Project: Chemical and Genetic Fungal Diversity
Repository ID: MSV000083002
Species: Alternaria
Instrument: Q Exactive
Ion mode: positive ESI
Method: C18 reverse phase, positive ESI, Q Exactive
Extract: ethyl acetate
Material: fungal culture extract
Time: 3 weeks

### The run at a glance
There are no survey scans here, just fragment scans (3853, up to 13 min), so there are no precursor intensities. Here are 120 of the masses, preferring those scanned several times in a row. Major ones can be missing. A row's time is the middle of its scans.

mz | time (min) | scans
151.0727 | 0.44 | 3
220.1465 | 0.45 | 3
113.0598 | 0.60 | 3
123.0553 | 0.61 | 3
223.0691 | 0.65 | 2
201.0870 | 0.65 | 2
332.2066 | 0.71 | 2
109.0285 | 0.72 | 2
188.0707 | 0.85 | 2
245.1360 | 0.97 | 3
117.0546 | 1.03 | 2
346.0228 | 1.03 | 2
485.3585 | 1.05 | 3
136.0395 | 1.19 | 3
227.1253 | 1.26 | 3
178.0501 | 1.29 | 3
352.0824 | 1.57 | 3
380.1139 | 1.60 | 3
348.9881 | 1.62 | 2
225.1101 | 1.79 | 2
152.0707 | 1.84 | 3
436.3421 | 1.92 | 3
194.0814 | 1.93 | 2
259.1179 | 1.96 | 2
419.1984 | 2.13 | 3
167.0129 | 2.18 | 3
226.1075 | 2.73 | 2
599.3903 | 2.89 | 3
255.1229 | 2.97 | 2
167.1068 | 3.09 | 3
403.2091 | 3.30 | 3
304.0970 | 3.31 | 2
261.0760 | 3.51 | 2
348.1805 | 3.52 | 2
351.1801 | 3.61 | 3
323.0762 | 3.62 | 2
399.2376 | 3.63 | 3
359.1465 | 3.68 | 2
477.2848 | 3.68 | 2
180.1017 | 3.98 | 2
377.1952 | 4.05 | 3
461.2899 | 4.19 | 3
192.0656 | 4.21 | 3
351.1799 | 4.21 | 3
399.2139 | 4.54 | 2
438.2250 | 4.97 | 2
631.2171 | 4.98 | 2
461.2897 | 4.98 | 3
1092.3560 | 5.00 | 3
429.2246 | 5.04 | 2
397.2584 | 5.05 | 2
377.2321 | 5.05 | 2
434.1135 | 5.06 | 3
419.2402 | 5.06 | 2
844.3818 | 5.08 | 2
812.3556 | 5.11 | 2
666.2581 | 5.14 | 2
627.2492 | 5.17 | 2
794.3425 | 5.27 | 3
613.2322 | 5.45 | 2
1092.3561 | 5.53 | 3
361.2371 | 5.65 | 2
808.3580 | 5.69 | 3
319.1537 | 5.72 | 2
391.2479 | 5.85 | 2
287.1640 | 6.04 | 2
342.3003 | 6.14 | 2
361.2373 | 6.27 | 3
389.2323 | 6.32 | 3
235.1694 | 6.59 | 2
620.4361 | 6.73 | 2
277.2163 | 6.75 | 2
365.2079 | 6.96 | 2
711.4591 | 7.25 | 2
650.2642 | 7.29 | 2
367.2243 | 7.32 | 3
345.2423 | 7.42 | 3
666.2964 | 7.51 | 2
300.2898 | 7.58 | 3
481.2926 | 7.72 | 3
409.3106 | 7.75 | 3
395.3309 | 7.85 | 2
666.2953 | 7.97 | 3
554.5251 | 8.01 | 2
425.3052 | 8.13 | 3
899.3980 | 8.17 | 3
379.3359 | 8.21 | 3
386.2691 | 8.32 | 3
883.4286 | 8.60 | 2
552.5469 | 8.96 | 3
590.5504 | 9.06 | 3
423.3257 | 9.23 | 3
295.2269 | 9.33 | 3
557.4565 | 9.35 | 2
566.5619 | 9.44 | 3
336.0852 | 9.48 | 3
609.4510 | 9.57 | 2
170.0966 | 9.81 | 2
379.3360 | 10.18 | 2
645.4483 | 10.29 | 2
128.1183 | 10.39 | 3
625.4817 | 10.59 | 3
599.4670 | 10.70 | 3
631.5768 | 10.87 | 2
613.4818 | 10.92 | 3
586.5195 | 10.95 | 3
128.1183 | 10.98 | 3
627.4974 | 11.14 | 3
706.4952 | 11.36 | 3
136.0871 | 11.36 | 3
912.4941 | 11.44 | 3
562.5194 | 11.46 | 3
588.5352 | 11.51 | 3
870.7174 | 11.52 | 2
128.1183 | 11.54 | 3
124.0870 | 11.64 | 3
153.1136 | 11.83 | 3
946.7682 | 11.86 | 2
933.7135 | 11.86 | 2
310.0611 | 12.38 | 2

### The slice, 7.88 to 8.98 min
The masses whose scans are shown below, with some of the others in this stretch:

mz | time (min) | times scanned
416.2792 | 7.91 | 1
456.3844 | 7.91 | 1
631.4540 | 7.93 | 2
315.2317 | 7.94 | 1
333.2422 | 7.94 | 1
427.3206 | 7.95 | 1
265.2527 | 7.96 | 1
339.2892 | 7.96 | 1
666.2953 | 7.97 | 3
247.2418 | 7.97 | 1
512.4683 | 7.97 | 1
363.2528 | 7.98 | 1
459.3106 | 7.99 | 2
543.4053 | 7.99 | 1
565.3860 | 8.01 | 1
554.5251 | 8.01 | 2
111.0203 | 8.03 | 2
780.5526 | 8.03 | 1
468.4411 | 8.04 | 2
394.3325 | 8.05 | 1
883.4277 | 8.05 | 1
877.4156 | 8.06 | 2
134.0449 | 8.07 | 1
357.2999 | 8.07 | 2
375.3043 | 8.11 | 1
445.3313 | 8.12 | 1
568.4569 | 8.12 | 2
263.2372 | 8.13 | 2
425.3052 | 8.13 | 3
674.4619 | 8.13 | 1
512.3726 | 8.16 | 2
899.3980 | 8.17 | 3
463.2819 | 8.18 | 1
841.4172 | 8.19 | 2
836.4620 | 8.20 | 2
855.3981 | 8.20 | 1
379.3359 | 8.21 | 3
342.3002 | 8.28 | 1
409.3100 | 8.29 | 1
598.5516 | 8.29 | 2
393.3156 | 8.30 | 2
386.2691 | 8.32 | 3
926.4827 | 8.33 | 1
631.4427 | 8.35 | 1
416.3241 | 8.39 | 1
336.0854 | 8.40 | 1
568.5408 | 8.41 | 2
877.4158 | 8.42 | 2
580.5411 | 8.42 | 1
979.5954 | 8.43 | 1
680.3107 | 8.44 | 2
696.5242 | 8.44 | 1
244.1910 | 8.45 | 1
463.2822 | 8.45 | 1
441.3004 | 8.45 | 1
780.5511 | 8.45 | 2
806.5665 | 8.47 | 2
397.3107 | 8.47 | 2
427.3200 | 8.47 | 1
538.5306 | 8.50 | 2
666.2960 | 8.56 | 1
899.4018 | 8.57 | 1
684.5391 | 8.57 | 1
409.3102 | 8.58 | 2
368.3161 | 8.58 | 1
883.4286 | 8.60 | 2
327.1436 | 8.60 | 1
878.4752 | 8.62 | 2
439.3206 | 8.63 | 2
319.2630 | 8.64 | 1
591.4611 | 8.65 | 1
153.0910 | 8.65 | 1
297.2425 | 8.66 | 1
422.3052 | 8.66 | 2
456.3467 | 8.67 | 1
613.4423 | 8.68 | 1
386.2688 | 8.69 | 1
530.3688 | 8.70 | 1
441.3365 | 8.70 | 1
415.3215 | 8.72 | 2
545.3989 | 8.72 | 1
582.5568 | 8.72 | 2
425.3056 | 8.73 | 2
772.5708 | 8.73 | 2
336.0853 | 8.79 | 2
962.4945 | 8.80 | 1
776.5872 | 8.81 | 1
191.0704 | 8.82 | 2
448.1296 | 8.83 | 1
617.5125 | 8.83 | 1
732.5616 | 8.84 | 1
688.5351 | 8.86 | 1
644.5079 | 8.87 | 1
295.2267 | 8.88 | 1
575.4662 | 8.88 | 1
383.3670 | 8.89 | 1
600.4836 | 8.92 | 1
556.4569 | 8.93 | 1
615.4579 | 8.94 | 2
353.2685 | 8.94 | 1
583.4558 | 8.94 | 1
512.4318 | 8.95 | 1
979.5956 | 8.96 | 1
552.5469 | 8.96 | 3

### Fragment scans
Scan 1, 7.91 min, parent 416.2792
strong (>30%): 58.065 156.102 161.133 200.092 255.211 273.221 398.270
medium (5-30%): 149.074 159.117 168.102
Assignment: Ion C25H38NO4+, likely [M+H]+ of C25H37NO4; structure open.
Peak assignments: 58.065 = C3H8N+ | 156.102 = C8H14NO2+ | 159.117 = C12H15+ | 161.133 = C12H17+ | 168.102 = C9H14NO2+ | 200.092 = C9H14NO4+ | 255.211 = C19H27+ (loss of C6H11NO4) | 273.221 = C19H29O+ (loss of C6H9NO3) | 398.270 = C25H36NO3+ (loss of H2O)
Structure candidates for C25H37NO4 [M+H]+, most likely first: CC1CC(C)C2C(C=CC(C3(C)OC3C)C2C(=O)C2=C(O)C(C(C)C)N(C)C2=O)C1 (20%) | not listed (80%)

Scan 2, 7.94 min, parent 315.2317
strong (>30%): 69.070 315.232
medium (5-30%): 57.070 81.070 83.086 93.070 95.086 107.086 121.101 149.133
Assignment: Ion formula C21H31O2+; adduct and structure open.
Peak assignments: 57.070 = C4H9+ | 69.070 = C5H9+ | 81.070 = C6H9+ | 83.086 = C6H11+ | 93.070 = C7H9+ | 95.086 = C7H11+ | 107.086 = C8H11+ | 149.133 = C11H17+ (loss of C10H14O2) | 315.232 = precursor

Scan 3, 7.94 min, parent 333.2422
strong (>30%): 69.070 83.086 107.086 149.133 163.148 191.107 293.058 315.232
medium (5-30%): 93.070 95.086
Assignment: Ion formula C21H33O3+; adduct and structure open.
Peak assignments: 69.070 = C5H9+ | 83.086 = C6H11+ | 93.070 = C7H9+ | 95.086 = C7H11+ | 107.086 = C8H11+ | 149.133 = C11H17+ (loss of C10H16O3) | 163.148 = C12H19+ (loss of C9H14O3) | 191.107 = C12H15O2+ (loss of C9H18O) | 315.232 = C21H31O2+ (loss of H2O)

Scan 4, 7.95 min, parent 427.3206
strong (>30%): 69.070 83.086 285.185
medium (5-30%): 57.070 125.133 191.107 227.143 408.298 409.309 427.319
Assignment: Ion formula C28H43O3+; adduct and structure open.
Peak assignments: 57.070 = C4H9+ | 69.070 = C5H9+ | 83.086 = C6H11+ | 125.133 = C9H17+ | 191.107 = C12H15O2+ | 227.143 = C16H19O+ | 285.185 = C19H25O2+ (loss of C9H18O) | 409.309 = C28H41O2+ (loss of H2O) | 427.319 = precursor

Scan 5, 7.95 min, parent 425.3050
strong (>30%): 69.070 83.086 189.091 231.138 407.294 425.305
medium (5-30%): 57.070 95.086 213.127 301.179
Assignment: Ion formula C28H41O3+; adduct and structure open.
Peak assignments: 57.070 = C4H9+ | 69.070 = C5H9+ | 83.086 = C6H11+ | 95.086 = C7H11+ | 189.091 = C12H13O2+ | 213.127 = C15H17O+ | 231.138 = C15H19O2+ (loss of C13H22O) | 301.179 = C19H25O3+ (loss of C9H16) | 407.294 = C28H39O2+ (loss of H2O) | 425.305 = precursor

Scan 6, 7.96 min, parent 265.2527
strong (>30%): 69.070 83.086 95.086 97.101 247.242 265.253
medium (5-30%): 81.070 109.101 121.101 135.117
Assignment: Ion formula C18H33O+; adduct and structure open.
Peak assignments: 69.070 = C5H9+ (loss of C13H24O) | 81.070 = C6H9+ (loss of C12H24O) | 83.086 = C6H11+ (loss of C12H22O) | 95.086 = C7H11+ (loss of C11H22O) | 97.101 = C7H13+ (loss of C11H20O) | 109.101 = C8H13+ (loss of C10H20O) | 135.117 = C10H15+ (loss of C8H18O) | 247.242 = C18H31+ (loss of H2O) | 265.253 = precursor

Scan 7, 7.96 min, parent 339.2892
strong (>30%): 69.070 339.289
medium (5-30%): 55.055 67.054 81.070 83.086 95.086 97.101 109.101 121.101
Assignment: Ion formula C21H39O3+; adduct and structure open.
Peak assignments: 55.055 = C4H7+ | 67.054 = C5H7+ | 69.070 = C5H9+ | 81.070 = C6H9+ | 83.086 = C6H11+ | 95.086 = C7H11+ | 97.101 = C7H13+ | 109.101 = C8H13+ | 339.289 = precursor

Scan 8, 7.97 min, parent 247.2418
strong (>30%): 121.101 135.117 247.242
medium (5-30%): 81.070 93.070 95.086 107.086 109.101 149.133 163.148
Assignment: Ion formula C18H31+; adduct and structure open.
Peak assignments: 81.070 = C6H9+ (loss of C12H22) | 93.070 = C7H9+ (loss of C11H22) | 95.086 = C7H11+ (loss of C11H20) | 107.086 = C8H11+ (loss of C10H20) | 109.101 = C8H13+ (loss of C10H18) | 135.117 = C10H15+ (loss of C8H16) | 149.133 = C11H17+ (loss of C7H14) | 163.148 = C12H19+ (loss of C6H12) | 247.242 = precursor

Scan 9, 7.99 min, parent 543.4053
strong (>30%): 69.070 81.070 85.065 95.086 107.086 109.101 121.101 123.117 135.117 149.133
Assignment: Ion formula C34H55O5+; adduct and structure open.
Peak assignments: 69.070 = C5H9+ | 81.070 = C6H9+ | 85.065 = C5H9O+ | 95.086 = C7H11+ | 107.086 = C8H11+ | 109.101 = C8H13+ | 123.117 = C9H15+ | 135.117 = C10H15+ | 149.133 = C11H17+

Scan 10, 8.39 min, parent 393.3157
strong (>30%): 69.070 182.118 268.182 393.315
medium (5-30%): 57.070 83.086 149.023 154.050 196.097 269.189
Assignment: Ion formula C28H41O+; adduct and structure open. A better scan would help confirm this.
Peak assignments: 57.070 = C4H9+ | 69.070 = C5H9+ | 83.086 = C6H11+ | 268.182 = C19H24O+• | 269.189 = C19H25O+ (loss of C9H16) | 393.315 = precursor

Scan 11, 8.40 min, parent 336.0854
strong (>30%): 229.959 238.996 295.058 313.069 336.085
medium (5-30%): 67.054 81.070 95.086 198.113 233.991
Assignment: By mass alone: 95.086 C7H11+, 81.070 C6H9+, 67.054 C5H7+.

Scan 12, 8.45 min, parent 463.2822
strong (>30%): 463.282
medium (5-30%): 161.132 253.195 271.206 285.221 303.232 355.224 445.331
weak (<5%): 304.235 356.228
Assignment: Ion C28H40NaO4+, likely [M+Na]+ of C28H40O4; structure open.
Peak assignments: 161.132 = C12H17+ | 253.195 = C19H25+ | 271.206 = C19H27O+ (loss of C9H13NaO3) | 285.221 = C20H29O+ (loss of C8H11NaO3) | 303.232 = C20H31O2+ (loss of C8H9NaO2) | 355.224 = C21H32NaO3+ (loss of C7H8O) | 463.282 = precursor
Structure candidates for C28H40O4 [M+Na]+, most likely first: Jiangxienone, CC(C)C(C)C=CC(C)C1CCC2C(=CC(=O)OC3(C)CCC=CC3=O)C(=O)CCC21C (43%) | not listed (57%)

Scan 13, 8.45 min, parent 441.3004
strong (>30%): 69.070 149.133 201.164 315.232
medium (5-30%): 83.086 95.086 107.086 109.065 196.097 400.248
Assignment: Elutes with scan 12, and together they fit one molecule, C28H40O4, as [M+Na]+ there and [M+H]+ here. The ion is then C28H41O4+.
Peak assignments: 69.070 = C5H9+ | 83.086 = C6H11+ | 95.086 = C7H11+ | 107.086 = C8H11+ | 109.065 = C7H9O+ | 149.133 = C11H17+ | 201.164 = C15H21+ | 315.232 = C21H31O2+ (loss of C7H10O2)
Structure candidates for C28H40O4 [M+H]+, most likely first: Jiangxienone, CC(C)C(C)C=CC(C)C1CCC2C(=CC(=O)OC3(C)CCC=CC3=O)C(=O)CCC21C (16%) | not listed (84%)

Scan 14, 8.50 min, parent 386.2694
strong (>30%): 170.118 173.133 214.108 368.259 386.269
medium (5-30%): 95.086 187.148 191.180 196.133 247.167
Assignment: Ion C24H36NO3+, likely [M+H]+ of C24H35NO3; structure open.
Peak assignments: 95.086 = C7H11+ | 170.118 = C9H16NO2+ | 173.133 = C13H17+ | 187.148 = C14H19+ (loss of C10H17NO3) | 191.180 = C14H23+ (loss of C10H13NO3) | 196.133 = C11H18NO2+ (loss of C13H18O) | 368.259 = C24H34NO2+ (loss of H2O) | 386.269 = precursor

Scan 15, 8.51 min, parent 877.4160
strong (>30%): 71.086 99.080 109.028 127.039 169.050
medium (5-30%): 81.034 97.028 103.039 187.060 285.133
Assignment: By mass alone: 169.050 C8H9O4+, 127.039 C6H7O3+, 109.028 C6H5O2+, 103.039 C4H7O3+, 99.080 C6H11O+, 97.028 C5H5O2+, 81.034 C5H5O+, 71.086 C5H11+.

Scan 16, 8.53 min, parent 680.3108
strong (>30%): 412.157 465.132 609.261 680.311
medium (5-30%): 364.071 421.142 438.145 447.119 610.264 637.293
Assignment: Not annotated.

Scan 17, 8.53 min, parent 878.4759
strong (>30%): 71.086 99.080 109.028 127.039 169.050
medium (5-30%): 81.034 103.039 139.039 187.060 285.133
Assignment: Ion C42H72NO18+, likely [M+NH4]+ of C42H68O18; structure open.
Peak assignments: 71.086 = C5H11+ | 81.034 = C5H5O+ | 99.080 = C6H11O+ | 103.039 = C4H7O3+ | 109.028 = C6H5O2+ | 127.039 = C6H7O3+ | 139.039 = C7H7O3+ | 169.050 = C8H9O4+ | 187.060 = C8H11O5+ | 285.133 = C14H21O6+

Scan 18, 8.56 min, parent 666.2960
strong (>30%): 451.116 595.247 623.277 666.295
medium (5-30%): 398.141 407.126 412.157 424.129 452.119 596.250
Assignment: Unknown.

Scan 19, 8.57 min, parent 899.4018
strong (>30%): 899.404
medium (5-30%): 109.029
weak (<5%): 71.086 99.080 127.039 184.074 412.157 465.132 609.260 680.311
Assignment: Appears at about the same time as scan 17, and the two masses fit one molecule, C42H68O18, as [M+NH4]+ there and [M+K]+ here. That would make the ion C42H68KO18+.
Peak assignments: 71.086 = C5H11+ | 99.080 = C6H11O+ | 109.029 = C6H5O2+ | 127.039 = C6H7O3+ | 609.260 = C23H45O18+ | 899.404 = precursor

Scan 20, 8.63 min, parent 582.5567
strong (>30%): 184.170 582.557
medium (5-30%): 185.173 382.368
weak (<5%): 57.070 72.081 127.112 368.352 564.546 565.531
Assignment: Tentative composition C35H72N3O3+. A better scan would help confirm this.
Peak assignments: 127.112 = C8H15O+ | 184.170 = C11H22NO+ | 382.368 = C24H48NO2+ | 582.557 = precursor

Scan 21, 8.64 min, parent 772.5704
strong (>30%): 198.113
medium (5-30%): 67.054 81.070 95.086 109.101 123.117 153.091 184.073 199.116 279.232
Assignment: By mass alone: 123.117 C9H15+, 109.101 C8H13+, 95.086 C7H11+, 81.070 C6H9+, 67.054 C5H7+.

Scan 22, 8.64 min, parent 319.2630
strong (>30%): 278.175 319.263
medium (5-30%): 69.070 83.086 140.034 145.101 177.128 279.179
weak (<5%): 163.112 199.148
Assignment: Ion C21H35O2+, likely [M+H]+ of C21H34O2; structure open. Much of the strong signal is not assigned to this ion.

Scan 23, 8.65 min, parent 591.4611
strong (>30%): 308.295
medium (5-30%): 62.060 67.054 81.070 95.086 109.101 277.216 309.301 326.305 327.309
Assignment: Ion formula C36H63O6+; adduct and structure open. A better scan would help confirm this. Much of the strong signal is not assigned to this ion.

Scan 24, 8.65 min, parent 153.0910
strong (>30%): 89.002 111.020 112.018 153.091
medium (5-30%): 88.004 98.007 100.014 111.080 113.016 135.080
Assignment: Ion formula C9H13O2+; adduct and structure open. A better scan would help confirm this. Much of the strong signal is not assigned to this ion.

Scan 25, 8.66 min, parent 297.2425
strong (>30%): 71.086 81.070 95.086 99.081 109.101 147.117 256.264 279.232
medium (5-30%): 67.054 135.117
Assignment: Ion formula C18H33O3+; adduct and structure open.
Peak assignments: 67.054 = C5H7+ | 71.086 = C5H11+ | 81.070 = C6H9+ | 95.086 = C7H11+ | 99.081 = C6H11O+ (loss of C12H22O2) | 109.101 = C8H13+ (loss of C10H20O3) | 135.117 = C10H15+ (loss of C8H18O3) | 147.117 = C11H15+ | 279.232 = C18H31O2+ (loss of H2O)

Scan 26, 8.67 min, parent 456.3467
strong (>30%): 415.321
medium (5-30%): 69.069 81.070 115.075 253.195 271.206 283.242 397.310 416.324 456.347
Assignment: Tentative composition C29H46NO3+.
Peak assignments: 69.069 = C5H9+ | 81.070 = C6H9+ | 115.075 = C6H11O2+ | 253.195 = C19H25+ | 271.206 = C19H27O+ (loss of C10H19NO2) | 283.242 = C21H31+ (loss of C8H15NO3) | 397.310 = C27H41O2+ (loss of C2H5NO) | 415.321 = C27H43O3+ (loss of C2H3N) | 456.347 = precursor

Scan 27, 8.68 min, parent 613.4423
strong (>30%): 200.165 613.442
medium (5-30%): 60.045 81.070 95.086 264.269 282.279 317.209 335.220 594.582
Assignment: Tentative composition C33H61N2O8+. A better scan would help confirm this.
Peak assignments: 60.045 = C2H6NO+ | 81.070 = C6H9+ | 95.086 = C7H11+ | 200.165 = C11H22NO2+ | 264.269 = C18H34N+ | 282.279 = C18H36NO+ | 613.442 = precursor

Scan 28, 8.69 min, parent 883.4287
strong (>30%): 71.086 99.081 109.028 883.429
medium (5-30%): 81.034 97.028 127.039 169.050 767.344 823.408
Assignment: Comes out with scan 17, and together they fit one molecule, C42H68O18, as [M+NH4]+ there and [M+Na]+ here. So this ion is probably C42H68NaO18+.
Peak assignments: 71.086 = C5H11+ | 81.034 = C5H5O+ | 97.028 = C5H5O2+ | 99.081 = C6H11O+ | 109.028 = C6H5O2+ | 127.039 = C6H7O3+ | 169.050 = C8H9O4+ | 767.344 = C36H56NaO16+ (loss of C6H12O2) | 823.408 = C40H64NaO16+ (loss of C2H4O2) | 883.429 = precursor

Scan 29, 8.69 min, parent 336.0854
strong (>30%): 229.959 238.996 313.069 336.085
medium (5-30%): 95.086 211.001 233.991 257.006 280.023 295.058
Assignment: By mass alone: 95.086 C7H11+.

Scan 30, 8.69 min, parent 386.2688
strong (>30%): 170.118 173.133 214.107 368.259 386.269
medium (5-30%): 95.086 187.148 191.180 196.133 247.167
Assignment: Ion C24H36NO3+, likely [M+H]+ of C24H35NO3; structure open.
Peak assignments: 95.086 = C7H11+ | 170.118 = C9H16NO2+ | 173.133 = C13H17+ | 187.148 = C14H19+ (loss of C10H17NO3) | 191.180 = C14H23+ (loss of C10H13NO3) | 196.133 = C11H18NO2+ (loss of C13H18O) | 368.259 = C24H34NO2+ (loss of H2O) | 386.269 = precursor

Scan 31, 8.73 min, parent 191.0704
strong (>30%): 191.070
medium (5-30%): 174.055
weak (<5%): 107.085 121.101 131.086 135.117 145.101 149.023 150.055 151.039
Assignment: Probably not a sample metabolite as such: calcium adduct ion, CaC5H15N2O3+.

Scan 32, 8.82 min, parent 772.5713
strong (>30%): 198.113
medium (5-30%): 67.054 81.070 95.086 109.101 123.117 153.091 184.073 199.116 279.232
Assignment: By mass alone: 153.091 C9H13O2+, 123.117 C9H15+, 109.101 C8H13+, 95.086 C7H11+, 81.070 C6H9+, 67.054 C5H7+.

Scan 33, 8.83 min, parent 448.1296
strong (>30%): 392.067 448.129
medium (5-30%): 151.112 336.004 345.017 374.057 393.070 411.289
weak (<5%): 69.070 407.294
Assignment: Likely metal adduct ion.

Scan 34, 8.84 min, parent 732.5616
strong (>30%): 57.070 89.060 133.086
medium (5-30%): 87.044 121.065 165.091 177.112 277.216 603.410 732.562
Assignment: Ion formula C40H78NO10+; adduct and structure open.
Peak assignments: 57.070 = C4H9+ | 87.044 = C4H7O2+ | 121.065 = C8H9O+ | 165.091 = C10H13O2+ | 277.216 = C18H29O2+ | 603.410 = C32H59O10+ (loss of C8H19N) | 732.562 = precursor

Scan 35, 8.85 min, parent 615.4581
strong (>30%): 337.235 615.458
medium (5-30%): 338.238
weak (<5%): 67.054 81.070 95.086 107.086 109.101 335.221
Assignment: Tentative composition C36H64NaO6+. A better scan would help confirm this.
Peak assignments: 337.235 = C18H34NaO4+ | 615.458 = precursor

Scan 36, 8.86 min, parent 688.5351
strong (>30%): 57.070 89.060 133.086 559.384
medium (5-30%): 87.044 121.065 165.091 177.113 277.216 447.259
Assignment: Ion C38H74NO9+, likely [M+NH4]+ of C38H70O9; structure open.
Peak assignments: 57.070 = C4H9+ | 87.044 = C4H7O2+ | 121.065 = C8H9O+ | 165.091 = C10H13O2+ | 277.216 = C18H29O2+ | 447.259 = C22H39O9+ | 559.384 = C30H55O9+ (loss of C8H19N)
Structure candidates for C38H70O9 [M+NH4]+, most likely first: CCCCCCCCOCCOCCOCCOCCOCCOCCOCCOCCOc1ccc(CCCCCCCC)cc1 (7%) | CC(C)(C)CC(C)(C)c1ccc(OCCOCCOCCOCCOCCOCCOCCOCCO)c(C(C)(C)CC(C)(C)C)c1 (in silico) (5%) | not listed (88%)

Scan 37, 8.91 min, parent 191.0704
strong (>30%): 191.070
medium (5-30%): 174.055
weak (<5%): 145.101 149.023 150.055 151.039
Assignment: Probably not a sample metabolite as such: calcium adduct ion, CaC5H15N2O3+. A better scan would help confirm this.

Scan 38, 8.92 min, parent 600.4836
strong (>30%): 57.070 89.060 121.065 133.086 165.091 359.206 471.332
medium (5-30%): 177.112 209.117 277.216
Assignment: Ion C34H66NO7+, likely [M+NH4]+ of C34H62O7; structure open. Class: Benzene and substituted derivatives.
Peak assignments: 57.070 = C4H9+ | 121.065 = C8H9O+ | 165.091 = C10H13O2+ | 209.117 = C12H17O3+ | 277.216 = C18H29O2+ | 359.206 = C18H31O7+ | 471.332 = C26H47O7+ (loss of C8H19N)
Structure candidates for C34H62O7 [M+NH4]+, most likely first: CC(C)(C)CC(C)(C)c1ccc(OCCOCCOCCOCCOCCOCCO)c(C(C)(C)CC(C)(C)C)c1 (in silico) (6%) | CCCCCCCCOCCOCCOCCOCCOCCOCCOc1ccc(C(C)(C)CC(C)(C)C)cc1 (in silico) (5%) | not listed (89%)

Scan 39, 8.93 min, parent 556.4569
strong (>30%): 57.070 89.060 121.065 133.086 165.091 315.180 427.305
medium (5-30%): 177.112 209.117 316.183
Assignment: Ion C32H62NO6+, likely [M+NH4]+ of C32H58O6; structure open.
Peak assignments: 57.070 = C4H9+ | 121.065 = C8H9O+ | 165.091 = C10H13O2+ | 209.117 = C12H17O3+ | 315.180 = C16H27O6+ | 427.305 = C24H43O6+ (loss of C8H19N)
Structure candidates for C32H58O6 [M+NH4]+, most likely first: CCCCCCCCOCCOCCOCCOCCOCCOc1ccc(C(C)(C)CC(C)(C)C)cc1 (in silico) (8%) | CCCCC(CC)COCCOCCOCCOCCOCCOc1ccc(C(C)(C)CC(C)(C)C)cc1 (in silico) (3%) | not listed (89%)

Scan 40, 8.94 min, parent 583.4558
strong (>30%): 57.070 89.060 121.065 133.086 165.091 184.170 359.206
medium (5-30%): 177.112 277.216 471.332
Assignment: Appears at about the same time as scan 38, and together they fit one molecule, C34H62O7, as [M+NH4]+ there and [M+H]+ here. So this ion is probably C34H63O7+.
Peak assignments: 57.070 = C4H9+ | 121.065 = C8H9O+ | 165.091 = C10H13O2+ | 277.216 = C18H29O2+ | 359.206 = C18H31O7+ | 471.332 = C26H47O7+ (loss of C8H16)

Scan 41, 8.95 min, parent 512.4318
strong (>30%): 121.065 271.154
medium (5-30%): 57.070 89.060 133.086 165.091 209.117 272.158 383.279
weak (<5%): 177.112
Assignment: Ion C30H58NO5+, likely [M+NH4]+ of C30H54O5; structure open.
Peak assignments: 57.070 = C4H9+ | 121.065 = C8H9O+ | 165.091 = C10H13O2+ | 209.117 = C12H17O3+ | 271.154 = C14H23O5+ | 383.279 = C22H39O5+ (loss of C8H19N)

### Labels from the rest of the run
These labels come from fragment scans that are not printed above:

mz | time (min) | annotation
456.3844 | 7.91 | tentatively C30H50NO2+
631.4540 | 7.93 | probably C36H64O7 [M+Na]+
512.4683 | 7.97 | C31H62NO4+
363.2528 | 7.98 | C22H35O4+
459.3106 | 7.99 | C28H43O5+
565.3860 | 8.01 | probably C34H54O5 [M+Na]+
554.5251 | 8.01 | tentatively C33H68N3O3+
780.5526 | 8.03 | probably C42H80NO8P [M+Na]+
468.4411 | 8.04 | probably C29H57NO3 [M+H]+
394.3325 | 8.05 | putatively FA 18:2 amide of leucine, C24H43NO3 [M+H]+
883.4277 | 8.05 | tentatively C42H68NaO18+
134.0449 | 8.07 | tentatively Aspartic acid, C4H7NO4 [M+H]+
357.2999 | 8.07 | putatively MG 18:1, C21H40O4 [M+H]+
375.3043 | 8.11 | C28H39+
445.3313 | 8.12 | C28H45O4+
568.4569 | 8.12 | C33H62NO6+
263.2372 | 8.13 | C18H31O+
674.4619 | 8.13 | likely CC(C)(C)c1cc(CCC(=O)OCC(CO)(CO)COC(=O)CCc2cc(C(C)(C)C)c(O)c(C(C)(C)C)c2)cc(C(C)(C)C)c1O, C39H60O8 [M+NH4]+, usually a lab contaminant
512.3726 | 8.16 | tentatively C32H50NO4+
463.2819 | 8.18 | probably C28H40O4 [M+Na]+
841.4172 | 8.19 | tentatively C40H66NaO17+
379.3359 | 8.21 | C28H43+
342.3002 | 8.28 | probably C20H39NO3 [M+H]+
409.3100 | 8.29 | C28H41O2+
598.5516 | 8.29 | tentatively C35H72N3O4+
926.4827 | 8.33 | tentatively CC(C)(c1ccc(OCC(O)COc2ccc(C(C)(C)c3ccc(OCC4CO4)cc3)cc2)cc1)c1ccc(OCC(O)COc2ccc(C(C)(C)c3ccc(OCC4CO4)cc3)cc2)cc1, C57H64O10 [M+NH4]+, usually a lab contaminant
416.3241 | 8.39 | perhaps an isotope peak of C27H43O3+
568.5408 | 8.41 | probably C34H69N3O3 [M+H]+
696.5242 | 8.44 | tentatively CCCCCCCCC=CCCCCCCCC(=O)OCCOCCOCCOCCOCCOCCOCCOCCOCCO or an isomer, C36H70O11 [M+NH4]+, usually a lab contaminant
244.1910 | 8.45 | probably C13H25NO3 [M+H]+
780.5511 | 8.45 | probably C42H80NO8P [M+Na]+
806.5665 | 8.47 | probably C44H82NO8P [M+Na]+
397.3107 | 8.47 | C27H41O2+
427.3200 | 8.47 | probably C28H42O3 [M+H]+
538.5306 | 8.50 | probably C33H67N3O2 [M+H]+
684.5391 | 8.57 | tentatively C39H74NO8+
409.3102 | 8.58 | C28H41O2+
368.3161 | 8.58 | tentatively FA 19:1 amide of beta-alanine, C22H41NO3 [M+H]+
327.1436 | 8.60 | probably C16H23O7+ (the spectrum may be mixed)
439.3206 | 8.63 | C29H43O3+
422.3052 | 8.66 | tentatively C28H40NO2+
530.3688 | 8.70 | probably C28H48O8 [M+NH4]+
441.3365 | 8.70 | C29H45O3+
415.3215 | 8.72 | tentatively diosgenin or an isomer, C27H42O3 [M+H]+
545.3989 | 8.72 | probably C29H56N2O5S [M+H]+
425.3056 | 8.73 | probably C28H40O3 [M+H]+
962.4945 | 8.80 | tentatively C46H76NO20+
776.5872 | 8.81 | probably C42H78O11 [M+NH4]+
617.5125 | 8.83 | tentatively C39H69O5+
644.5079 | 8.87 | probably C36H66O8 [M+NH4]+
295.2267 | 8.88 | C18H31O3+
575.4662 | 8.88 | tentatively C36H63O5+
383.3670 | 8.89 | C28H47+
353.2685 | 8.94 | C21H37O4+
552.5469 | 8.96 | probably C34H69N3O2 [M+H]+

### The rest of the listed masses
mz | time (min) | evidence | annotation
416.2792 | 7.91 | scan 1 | probably C25H37NO4 [M+H]+
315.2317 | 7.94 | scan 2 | C21H31O2+
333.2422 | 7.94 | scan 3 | C21H33O3+
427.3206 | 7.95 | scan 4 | C28H43O3+
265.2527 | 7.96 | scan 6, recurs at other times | C18H33O+ (perhaps background, or a peak's tail)
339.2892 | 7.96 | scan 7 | C21H39O3+
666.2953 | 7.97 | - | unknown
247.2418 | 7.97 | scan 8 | C18H31+
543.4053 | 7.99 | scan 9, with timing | probably [M+H]+ of the molecule that gives 565.3860 (C34H54O5)
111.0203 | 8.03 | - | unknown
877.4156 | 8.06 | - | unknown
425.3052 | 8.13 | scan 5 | C28H41O3+
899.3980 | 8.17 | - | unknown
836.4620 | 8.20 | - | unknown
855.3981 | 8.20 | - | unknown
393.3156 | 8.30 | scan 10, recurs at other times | probably C28H41O+ (perhaps background, or a peak's tail)
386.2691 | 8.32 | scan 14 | probably C24H35NO3 [M+H]+
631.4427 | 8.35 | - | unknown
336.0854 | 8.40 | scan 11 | unknown
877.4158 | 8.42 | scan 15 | unknown
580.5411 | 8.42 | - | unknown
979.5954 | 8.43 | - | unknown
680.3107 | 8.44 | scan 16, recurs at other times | unknown (perhaps background, or a peak's tail)
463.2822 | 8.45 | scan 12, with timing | probably [M+Na]+ of the molecule that gives 441.3004 (C28H40O4)
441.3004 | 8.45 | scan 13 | probably C28H40O4 [M+H]+
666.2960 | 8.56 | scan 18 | unknown
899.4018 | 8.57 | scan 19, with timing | probably [M+K]+ of the molecule that gives 878.4752 (C42H68O18)
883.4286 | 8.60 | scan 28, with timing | probably [M+Na]+ of the molecule that gives 878.4752 (C42H68O18)
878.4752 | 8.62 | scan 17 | probably C42H68O18 [M+NH4]+
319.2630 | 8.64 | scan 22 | probably C21H34O2 [M+H]+ (the spectrum may be mixed)
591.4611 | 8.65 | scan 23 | probably C36H63O6+ (the spectrum may be mixed)
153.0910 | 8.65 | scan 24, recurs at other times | probably C9H13O2+ (the spectrum may be mixed) (perhaps background, or a peak's tail)
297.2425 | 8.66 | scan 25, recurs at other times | C18H33O3+ (perhaps background, or a peak's tail)
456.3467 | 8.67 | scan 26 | tentatively C29H46NO3+
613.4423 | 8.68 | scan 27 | tentatively C33H61N2O8+
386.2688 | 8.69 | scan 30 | probably C24H35NO3 [M+H]+
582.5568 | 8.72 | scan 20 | tentatively C35H72N3O3+
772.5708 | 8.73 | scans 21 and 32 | unknown
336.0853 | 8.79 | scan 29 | unknown
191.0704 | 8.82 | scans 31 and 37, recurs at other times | probably a calcium adduct ion (perhaps background, or a peak's tail)
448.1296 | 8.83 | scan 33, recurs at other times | probably a metal adduct ion (perhaps background, or a peak's tail)
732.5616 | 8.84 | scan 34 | C40H78NO10+
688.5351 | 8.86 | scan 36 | probably C38H70O9 [M+NH4]+
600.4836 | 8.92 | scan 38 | probably C34H62O7 [M+NH4]+
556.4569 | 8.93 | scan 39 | probably C32H58O6 [M+NH4]+
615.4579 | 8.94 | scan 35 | tentatively C36H64NaO6+
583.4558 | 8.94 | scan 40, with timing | probably [M+H]+ of the molecule that gives 600.4836 (C34H62O7)
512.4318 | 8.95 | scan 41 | probably C30H54O5 [M+NH4]+
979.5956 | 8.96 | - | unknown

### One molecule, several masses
- At 8.01 min, 2 masses probably come from one molecule, C34H54O5: 565.3860 [M+Na]+ and 543.4053 [M+H]+.
- At 8.45 min, 2 masses probably come from one molecule, C28H40O4: 441.3004 [M+H]+ and 463.2822 [M+Na]+.
- At 8.62 min, 3 masses probably come from one molecule, C42H68O18: 878.4752 [M+NH4]+, 883.4286 [M+Na]+ and 899.4018 [M+K]+.
- At 8.92 min, 2 masses probably come from one molecule, C34H62O7: 600.4836 [M+NH4]+ and 583.4558 [M+H]+.